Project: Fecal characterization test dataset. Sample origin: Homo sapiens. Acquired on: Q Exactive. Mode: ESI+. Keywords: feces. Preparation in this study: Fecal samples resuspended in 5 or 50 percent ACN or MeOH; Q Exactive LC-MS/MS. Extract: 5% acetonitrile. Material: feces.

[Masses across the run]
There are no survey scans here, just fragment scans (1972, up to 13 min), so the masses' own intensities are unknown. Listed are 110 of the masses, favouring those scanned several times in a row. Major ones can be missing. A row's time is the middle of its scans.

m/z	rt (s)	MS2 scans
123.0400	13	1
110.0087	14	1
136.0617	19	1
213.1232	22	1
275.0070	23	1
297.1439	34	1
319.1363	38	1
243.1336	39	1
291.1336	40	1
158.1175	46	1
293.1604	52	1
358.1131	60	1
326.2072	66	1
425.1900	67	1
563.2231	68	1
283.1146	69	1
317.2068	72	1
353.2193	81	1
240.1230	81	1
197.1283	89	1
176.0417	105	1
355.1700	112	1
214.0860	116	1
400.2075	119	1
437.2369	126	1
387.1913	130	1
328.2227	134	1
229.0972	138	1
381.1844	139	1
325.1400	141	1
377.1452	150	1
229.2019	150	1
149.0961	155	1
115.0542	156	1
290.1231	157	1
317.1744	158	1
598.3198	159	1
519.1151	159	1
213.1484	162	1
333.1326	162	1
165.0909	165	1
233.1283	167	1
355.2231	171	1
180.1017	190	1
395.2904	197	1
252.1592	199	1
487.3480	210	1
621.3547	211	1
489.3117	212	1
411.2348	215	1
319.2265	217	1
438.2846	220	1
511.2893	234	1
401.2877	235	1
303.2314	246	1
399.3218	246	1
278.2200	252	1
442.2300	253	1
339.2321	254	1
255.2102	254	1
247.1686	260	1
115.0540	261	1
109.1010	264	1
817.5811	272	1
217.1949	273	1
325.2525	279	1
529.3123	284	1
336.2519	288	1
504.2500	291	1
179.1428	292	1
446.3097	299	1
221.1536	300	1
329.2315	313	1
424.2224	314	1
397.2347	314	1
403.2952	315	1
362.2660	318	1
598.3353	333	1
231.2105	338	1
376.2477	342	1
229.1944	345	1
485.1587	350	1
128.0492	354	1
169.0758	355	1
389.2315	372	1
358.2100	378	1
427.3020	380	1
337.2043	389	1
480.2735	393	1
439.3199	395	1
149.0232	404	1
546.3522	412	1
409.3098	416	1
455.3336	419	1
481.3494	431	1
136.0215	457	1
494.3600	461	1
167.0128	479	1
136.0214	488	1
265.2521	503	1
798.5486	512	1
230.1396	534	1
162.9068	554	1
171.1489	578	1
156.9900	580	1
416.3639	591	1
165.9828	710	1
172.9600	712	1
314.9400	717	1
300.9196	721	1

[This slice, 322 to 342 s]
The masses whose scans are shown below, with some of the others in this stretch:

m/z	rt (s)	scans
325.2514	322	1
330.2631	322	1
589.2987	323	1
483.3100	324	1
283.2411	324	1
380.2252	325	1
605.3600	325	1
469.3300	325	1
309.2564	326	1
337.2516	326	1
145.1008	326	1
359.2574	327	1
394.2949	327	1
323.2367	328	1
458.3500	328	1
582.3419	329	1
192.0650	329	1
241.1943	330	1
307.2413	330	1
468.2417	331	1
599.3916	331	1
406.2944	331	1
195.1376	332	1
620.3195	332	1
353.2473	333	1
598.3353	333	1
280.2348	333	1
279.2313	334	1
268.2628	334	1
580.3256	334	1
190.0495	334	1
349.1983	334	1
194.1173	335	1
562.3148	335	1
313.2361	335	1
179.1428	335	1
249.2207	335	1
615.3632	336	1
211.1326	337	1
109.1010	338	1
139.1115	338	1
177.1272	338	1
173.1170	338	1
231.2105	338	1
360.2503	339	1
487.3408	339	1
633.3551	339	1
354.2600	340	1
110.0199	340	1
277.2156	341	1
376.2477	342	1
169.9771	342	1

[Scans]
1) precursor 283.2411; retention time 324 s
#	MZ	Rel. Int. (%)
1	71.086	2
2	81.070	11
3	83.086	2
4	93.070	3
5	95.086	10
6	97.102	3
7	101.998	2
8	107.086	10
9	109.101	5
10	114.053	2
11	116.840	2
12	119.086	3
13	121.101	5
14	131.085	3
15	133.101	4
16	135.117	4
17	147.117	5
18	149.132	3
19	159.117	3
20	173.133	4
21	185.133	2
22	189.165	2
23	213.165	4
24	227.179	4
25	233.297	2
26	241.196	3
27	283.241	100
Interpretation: Ion formula probably C21H31+.
Ranked candidates for C21H34O2 [M+H-2H2O]+:
0.12 C=CC1CCC2C3C(O)CC4CC(O)CCC4(C)C3CCC12C
0.03 3alpha-hydroxy-5alpha-pregnan-20-one, CC(=O)C1CCC2C3CCC4CC(O)CCC4(C)C3CCC12C
0.85 none of these
Peak formulas, by exact mass:
71.086 C5H11+
81.070 C6H9+
83.086 C6H11+
93.070 C7H9+
95.086 C7H11+
97.102 C7H13+
107.086 C8H11+
109.101 C8H13+
119.086 C9H11+
121.101 C9H13+
131.085 C10H11+
133.101 C10H13+
135.117 C10H15+
147.117 C11H15+
149.132 C11H17+
159.117 C12H15+
173.133 C13H17+
185.133 C14H17+ loss of C7H14
213.165 C16H21+ loss of C5H10
227.179 C17H23+ loss of C4H8
283.241 precursor

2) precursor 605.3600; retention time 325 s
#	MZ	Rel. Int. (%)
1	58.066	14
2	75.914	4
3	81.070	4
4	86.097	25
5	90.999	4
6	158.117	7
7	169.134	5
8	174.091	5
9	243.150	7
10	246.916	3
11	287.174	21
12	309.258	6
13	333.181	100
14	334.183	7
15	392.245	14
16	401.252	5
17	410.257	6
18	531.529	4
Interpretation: Small ions: 169.134 C9H17N2O+, 86.097 C5H12N+, 58.066 C3H8N+. Often a marker: 86.097 (leucine or isoleucine immonium); isomers are possible.

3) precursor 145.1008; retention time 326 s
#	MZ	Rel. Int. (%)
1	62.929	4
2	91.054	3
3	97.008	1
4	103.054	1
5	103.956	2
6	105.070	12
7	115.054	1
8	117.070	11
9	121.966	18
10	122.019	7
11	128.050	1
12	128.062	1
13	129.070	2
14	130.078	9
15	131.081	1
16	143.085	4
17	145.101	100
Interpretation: Composition C11H13+; not identified further. May be an in-source fragment.
Peak formulas, by exact mass:
91.054 C7H7+ loss of C4H6
103.054 C8H7+ loss of C3H6
105.070 C8H9+ loss of C3H4
115.054 C9H7+ loss of C2H6
117.070 C9H9+ loss of C2H4
129.070 C10H9+ loss of CH4
130.078 C10H10+•
145.101 precursor

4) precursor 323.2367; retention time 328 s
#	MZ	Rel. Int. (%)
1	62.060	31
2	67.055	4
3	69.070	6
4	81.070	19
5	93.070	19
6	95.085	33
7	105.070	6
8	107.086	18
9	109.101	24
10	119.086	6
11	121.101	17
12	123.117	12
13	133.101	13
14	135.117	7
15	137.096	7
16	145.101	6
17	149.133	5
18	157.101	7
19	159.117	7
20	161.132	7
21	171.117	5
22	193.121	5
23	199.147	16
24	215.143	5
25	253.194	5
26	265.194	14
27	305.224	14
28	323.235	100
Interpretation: Ion formula probably C23H31O+. May be an in-source fragment.
Peak formulas, by exact mass:
67.055 C5H7+
69.070 C5H9+
81.070 C6H9+
93.070 C7H9+
95.085 C7H11+
105.070 C8H9+
107.086 C8H11+
109.101 C8H13+
119.086 C9H11+
121.101 C9H13+
123.117 C9H15+
133.101 C10H13+
135.117 C10H15+
137.096 C9H13O+
145.101 C11H13+
149.133 C11H17+
157.101 C12H13+
159.117 C12H15+
161.132 C12H17+
171.117 C13H15+
199.147 C15H19+
215.143 C15H19O+
253.194 C19H25+ loss of C4H6O
323.235 precursor

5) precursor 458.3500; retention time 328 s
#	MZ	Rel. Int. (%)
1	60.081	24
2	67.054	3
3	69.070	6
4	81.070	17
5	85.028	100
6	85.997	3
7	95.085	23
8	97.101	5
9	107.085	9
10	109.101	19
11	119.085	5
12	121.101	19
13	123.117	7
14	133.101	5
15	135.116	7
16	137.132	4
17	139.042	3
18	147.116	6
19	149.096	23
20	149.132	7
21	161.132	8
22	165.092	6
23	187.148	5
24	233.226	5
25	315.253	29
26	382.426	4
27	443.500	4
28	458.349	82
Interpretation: Small ions: 165.092 C10H13O2+, 161.132 C12H17+, 149.132 C11H17+, 149.096 C10H13O+, 147.116 C11H15+, 135.116 C10H15+, 123.117 C9H15+, 121.101 C9H13+, 109.101 C8H13+, 107.085 C8H11+, 95.085 C7H11+, 85.028 C4H5O2+, 81.070 C6H9+, 69.070 C5H9+, 60.081 C3H10N+. Often a marker: 85.028 (the acylcarnitine marker); isomers are possible.

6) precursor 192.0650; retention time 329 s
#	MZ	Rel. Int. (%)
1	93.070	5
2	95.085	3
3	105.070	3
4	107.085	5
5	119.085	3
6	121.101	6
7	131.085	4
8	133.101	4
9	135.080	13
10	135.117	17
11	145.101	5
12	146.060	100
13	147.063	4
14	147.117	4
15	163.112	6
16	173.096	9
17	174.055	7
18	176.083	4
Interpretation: Ion C10H10NO3+, likely [M+H]+ of C10H9NO3; structure open.
Peak formulas, by exact mass:
93.070 C7H9+ loss of C3HNO3
146.060 C9H8NO+ loss of CH2O2
174.055 C10H8NO2+ loss of H2O

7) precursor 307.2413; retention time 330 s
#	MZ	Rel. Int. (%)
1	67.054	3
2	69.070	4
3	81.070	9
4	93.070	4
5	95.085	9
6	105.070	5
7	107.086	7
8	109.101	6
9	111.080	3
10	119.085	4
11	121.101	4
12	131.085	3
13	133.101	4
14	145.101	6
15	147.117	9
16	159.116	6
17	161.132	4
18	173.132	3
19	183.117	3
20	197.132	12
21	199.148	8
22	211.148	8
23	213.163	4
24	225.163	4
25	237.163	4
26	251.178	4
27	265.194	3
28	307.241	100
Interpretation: Ion formula probably C23H31+. Another ion of the same compound would help confirm this.
Peak formulas, by exact mass:
67.054 C5H7+
69.070 C5H9+
81.070 C6H9+
93.070 C7H9+
95.085 C7H11+
105.070 C8H9+
107.086 C8H11+
109.101 C8H13+
119.085 C9H11+
121.101 C9H13+
131.085 C10H11+
133.101 C10H13+
145.101 C11H13+
147.117 C11H15+
159.116 C12H15+
161.132 C12H17+
173.132 C13H17+
183.117 C14H15+
197.132 C15H17+
199.148 C15H19+
211.148 C16H19+ loss of C7H12
213.163 C16H21+ loss of C7H10
225.163 C17H21+ loss of C6H10
237.163 C18H21+ loss of C5H10
251.178 C19H23+ loss of C4H8
265.194 C20H25+ loss of C3H6
307.241 precursor

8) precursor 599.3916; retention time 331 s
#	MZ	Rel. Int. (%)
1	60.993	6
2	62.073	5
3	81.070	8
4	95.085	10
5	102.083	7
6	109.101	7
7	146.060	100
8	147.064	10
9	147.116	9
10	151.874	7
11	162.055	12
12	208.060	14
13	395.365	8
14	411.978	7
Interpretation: Ion formula probably C36H55O7+. A better scan would help confirm this. Some main peaks are unassigned, so the spectrum may be mixed.

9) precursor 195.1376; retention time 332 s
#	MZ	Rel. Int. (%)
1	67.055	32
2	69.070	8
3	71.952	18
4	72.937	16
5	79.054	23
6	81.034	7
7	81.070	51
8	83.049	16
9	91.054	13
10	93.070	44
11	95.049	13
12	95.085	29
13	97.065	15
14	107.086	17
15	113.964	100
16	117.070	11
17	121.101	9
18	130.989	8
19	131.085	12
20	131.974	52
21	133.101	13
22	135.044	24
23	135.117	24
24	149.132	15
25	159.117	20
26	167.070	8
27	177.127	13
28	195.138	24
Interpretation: Composition C12H19O2+; not identified further.
Peak formulas, by exact mass:
67.055 C5H7+
69.070 C5H9+
79.054 C6H7+
81.034 C5H5O+
81.070 C6H9+
83.049 C5H7O+
91.054 C7H7+
93.070 C7H9+
95.049 C6H7O+
95.085 C7H11+
97.065 C6H9O+ loss of C6H10O
107.086 C8H11+ loss of C4H8O2
117.070 C9H9+
121.101 C9H13+ loss of C3H6O2
131.085 C10H11+
133.101 C10H13+ loss of C2H6O2
135.117 C10H15+ loss of C2H4O2
149.132 C11H17+ loss of CH2O2
159.117 C12H15+ loss of 2 H2O
177.127 C12H17O+ loss of H2O
195.138 precursor

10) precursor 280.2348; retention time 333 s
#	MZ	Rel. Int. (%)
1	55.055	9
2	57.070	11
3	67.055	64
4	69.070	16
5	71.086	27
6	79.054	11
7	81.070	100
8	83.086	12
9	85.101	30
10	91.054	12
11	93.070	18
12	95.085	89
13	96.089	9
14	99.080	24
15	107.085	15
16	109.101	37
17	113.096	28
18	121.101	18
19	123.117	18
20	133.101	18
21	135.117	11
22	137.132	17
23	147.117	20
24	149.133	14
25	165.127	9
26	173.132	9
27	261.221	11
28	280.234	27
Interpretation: Composition C18H31O2+; not identified further. Likely class: Fatty Acyls. What was isolated is the M+1 isotope of that ion.

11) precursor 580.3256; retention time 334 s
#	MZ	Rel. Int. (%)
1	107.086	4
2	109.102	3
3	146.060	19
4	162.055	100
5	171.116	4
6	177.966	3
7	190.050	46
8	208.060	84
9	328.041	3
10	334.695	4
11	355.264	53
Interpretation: Tentative formulas, best first: C34H46NO7+ 0.80. Assuming C34H46NO7+: assigned ions: 355.264 C24H35O2+, 208.060 C10H10NO4+, 190.050 C10H8NO3+, 162.055 C9H8NO2+, 146.060 C9H8NO+.

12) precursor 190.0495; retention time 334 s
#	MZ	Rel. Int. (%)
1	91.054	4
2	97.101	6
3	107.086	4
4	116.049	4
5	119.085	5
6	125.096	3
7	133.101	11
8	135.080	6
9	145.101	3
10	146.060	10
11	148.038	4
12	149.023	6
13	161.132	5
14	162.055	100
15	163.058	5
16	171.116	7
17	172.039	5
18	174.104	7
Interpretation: Ion C10H8NO3+, likely [M+H]+ of C10H7NO3; structure open.
Peak formulas, by exact mass:
91.054 C7H7+ loss of C3HNO3
146.060 C9H8NO+ loss of CO2
149.023 C8H5O3+ loss of C2H3N
162.055 C9H8NO2+ loss of CO
172.039 C10H6NO2+ loss of H2O

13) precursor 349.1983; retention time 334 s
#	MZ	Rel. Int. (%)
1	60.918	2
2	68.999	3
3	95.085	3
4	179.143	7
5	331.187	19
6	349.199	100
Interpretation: Ion formula probably C18H30NaO5+.
Peak formulas, by exact mass:
95.085 C7H11+
179.143 C12H19O+
331.187 C18H28NaO4+ loss of H2O
349.199 precursor

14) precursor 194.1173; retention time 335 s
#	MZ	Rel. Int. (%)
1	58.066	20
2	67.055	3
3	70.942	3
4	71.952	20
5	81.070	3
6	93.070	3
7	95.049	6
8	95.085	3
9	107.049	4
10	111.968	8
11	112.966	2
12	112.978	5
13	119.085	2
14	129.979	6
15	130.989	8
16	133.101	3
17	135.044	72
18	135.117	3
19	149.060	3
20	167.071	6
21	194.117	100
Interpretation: Ion C11H16NO2+, likely [M]+ of C11H16NO2; structure open.
Ranked candidates for C11H16NO2 [M]+:
0.48 (4-carboxyphenyl)methyl-trimethylazanium, C[N+](C)(C)Cc1ccc(C(=O)O)cc1
0.03 (3-carboxyphenyl)methyl-trimethylazanium, C[N+](C)(C)Cc1cccc(C(=O)O)c1
0.49 none of these
Peak formulas, by exact mass:
58.066 C3H8N+
81.070 C6H9+
93.070 C7H9+
95.049 C6H7O+ loss of C5H9NO
95.085 C7H11+ loss of C4H5NO2
107.049 C7H7O+ loss of C4H9NO
133.101 C10H13+ loss of CH3NO2
135.044 C8H7O2+ loss of C3H9N
135.117 C10H15+ loss of CHNO2
194.117 precursor

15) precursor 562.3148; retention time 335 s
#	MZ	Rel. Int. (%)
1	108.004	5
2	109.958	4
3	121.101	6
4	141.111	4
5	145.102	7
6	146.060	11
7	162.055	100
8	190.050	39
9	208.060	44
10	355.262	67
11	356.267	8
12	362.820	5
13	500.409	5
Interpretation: Tentative formulas, best first: C34H44NO6+ 0.53. Assuming C34H44NO6+: fragments: 355.262 C24H35O2+, 208.060 C10H10NO4+, 190.050 C10H8NO3+, 162.055 C9H8NO2+, 146.060 C9H8NO+, 145.102 C11H13+, 121.101 C9H13+.

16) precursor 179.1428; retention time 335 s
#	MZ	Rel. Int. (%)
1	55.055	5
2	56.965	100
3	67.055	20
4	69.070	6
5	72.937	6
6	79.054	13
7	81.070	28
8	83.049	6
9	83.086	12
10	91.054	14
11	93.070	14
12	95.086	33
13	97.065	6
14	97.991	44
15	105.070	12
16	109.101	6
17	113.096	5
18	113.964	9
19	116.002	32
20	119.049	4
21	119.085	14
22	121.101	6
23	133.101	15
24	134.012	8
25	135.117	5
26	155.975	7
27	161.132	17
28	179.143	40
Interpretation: Ion C12H19O+, likely [M+H]+ of C12H18O; structure open.
Ranked candidates for C12H18O [M+H]+:
0.11 2-cyclohexylidenecyclohexan-1-one, O=C1CCCCC1=C1CCCCC1
0.05 dodeca-2,4,6-trienal, CCCCCC=CC=CC=CC=O
0.84 none of these
Peak formulas, by exact mass:
55.055 C4H7+
67.055 C5H7+
69.070 C5H9+
79.054 C6H7+
81.070 C6H9+ loss of C6H10O
83.049 C5H7O+ loss of C7H12
83.086 C6H11+ loss of C6H8O
91.054 C7H7+ loss of C5H12O
93.070 C7H9+ loss of C5H10O
95.086 C7H11+ loss of C5H8O
97.065 C6H9O+ loss of C6H10
105.070 C8H9+ loss of C4H10O
109.101 C8H13+ loss of C4H6O
113.096 C7H13O+ loss of C5H6
119.085 C9H11+ loss of C3H8O
121.101 C9H13+ loss of C3H6O
133.101 C10H13+ loss of C2H6O
135.117 C10H15+ loss of C2H4O
161.132 C12H17+ loss of H2O
179.143 precursor

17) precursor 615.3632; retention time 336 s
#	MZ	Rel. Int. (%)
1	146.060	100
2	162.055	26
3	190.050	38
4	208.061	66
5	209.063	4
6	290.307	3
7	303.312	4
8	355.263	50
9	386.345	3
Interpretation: Ion formula probably C34H51N2O8+. Likely class: Steroids and steroid derivatives.
Peak formulas, by exact mass:
146.060 C9H8NO+
162.055 C9H8NO2+
190.050 C10H8NO3+
208.061 C10H10NO4+
355.263 C24H35O2+

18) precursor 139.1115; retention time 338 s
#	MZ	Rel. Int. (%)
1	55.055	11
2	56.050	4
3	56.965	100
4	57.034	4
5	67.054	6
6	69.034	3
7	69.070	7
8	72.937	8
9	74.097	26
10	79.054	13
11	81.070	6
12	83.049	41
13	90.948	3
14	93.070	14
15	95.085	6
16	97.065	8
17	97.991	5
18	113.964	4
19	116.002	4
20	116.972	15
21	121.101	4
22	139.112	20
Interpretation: Ion C9H15O+, likely [M+H]+ of C9H14O; structure open. Some main peaks are unassigned, so the spectrum may be mixed.

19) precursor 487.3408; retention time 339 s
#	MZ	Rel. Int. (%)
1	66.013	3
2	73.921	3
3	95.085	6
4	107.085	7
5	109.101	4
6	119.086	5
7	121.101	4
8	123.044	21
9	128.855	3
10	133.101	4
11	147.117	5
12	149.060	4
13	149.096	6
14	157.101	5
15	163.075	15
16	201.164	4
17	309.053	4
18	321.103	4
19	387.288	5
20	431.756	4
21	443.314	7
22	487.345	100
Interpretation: Tentative formulas, best first: C30H47O5+ 0.79. Assuming C30H47O5+: peaks explained: 443.314 C28H43O4+, 387.288 C25H39O3+, 201.164 C15H21+, 163.075 C10H11O2+, 157.101 C12H13+, 149.096 C10H13O+, 149.060 C9H9O2+, 147.117 C11H15+, 133.101 C10H13+, 123.044 C7H7O2+, 121.101 C9H13+, 119.086 C9H11+, 109.101 C8H13+, 107.085 C8H11+, 95.085 C7H11+.

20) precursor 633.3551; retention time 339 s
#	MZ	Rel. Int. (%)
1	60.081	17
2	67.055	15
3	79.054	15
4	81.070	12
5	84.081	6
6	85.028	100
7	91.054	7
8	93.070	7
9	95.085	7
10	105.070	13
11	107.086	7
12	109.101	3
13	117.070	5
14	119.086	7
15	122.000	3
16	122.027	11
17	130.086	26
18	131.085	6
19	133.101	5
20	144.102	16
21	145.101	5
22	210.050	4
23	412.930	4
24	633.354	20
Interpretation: Small ions: 145.101 C11H13+, 144.102 C7H14NO2+, 131.085 C10H11+, 130.086 C6H12NO2+, 119.086 C9H11+, 107.086 C8H11+, 105.070 C8H9+, 95.085 C7H11+, 93.070 C7H9+, 91.054 C7H7+, 85.028 C4H5O2+, 84.081 C5H10N+, 81.070 C6H9+, 79.054 C6H7+, 67.055 C5H7+, 60.081 C3H10N+. Often a marker: 85.028 (the acylcarnitine marker); isomers are possible. Tentative formulas, best first: C34H53N2O7S+ 0.25.

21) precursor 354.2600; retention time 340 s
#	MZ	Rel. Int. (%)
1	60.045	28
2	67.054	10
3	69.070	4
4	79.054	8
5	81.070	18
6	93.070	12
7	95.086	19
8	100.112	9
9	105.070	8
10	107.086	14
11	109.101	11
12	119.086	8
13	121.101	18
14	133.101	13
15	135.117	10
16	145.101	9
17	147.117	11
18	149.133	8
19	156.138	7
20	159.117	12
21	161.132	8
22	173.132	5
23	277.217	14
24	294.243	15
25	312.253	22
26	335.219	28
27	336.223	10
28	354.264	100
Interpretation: Small ions: 156.138 C9H18NO+, 149.133 C11H17+, 147.117 C11H15+, 145.101 C11H13+, 135.117 C10H15+, 133.101 C10H13+, 121.101 C9H13+, 119.086 C9H11+, 109.101 C8H13+, 107.086 C8H11+, 105.070 C8H9+, 100.112 C6H14N+, 95.086 C7H11+, 93.070 C7H9+, 81.070 C6H9+, 79.054 C6H7+, 69.070 C5H9+, 67.054 C5H7+, 60.045 C2H6NO+.

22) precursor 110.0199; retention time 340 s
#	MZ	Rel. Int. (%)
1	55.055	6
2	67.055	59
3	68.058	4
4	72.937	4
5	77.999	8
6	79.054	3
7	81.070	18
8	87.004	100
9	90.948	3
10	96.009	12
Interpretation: No annotation.

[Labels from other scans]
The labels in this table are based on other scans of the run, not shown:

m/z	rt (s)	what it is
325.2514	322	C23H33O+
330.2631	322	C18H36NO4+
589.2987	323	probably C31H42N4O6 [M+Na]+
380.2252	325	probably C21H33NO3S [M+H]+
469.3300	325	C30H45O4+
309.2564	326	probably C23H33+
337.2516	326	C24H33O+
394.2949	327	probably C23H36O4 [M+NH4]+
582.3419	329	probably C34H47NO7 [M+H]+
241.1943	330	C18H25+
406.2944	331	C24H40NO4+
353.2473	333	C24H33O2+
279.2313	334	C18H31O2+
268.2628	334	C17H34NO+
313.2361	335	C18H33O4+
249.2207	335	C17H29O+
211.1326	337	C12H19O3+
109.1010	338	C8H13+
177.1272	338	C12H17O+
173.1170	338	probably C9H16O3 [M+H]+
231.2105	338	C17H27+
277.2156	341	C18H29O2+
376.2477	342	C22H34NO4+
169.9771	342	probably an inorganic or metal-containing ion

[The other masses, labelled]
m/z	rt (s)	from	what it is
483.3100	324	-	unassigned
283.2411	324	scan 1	tentatively C21H31+
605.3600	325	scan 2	unassigned
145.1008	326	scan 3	C11H13+
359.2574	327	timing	probably [M+H-H2O]+ of the molecule that gives 394.2949 (C23H36O4)
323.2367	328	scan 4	tentatively C23H31O+
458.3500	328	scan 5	unassigned
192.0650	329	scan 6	probably C10H9NO3 [M+H]+
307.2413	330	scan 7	tentatively C23H31+
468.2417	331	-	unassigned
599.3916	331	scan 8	tentatively C36H55O7+ (the spectrum may be mixed)
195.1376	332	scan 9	C12H19O2+
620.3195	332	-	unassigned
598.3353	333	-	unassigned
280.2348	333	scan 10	perhaps an isotope peak of C18H31O2+
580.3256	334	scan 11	unassigned
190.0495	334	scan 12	probably C10H7NO3 [M+H]+
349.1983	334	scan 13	tentatively C18H30NaO5+
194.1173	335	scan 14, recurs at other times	probably C11H16NO2 [M]+ (perhaps background, or a peak's tail)
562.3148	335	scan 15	unassigned
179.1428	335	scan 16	probably C12H18O [M+H]+
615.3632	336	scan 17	tentatively C34H51N2O8+
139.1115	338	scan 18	probably C9H14O [M+H]+ (the spectrum may be mixed)
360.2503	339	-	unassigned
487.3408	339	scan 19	unassigned
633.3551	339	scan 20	unassigned
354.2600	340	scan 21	unassigned
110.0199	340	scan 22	unassigned

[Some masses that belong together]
- At 327 s, 2 masses probably come from one molecule, C23H36O4: 394.2949 [M+NH4]+ and 359.2574 [M+H-H2O]+.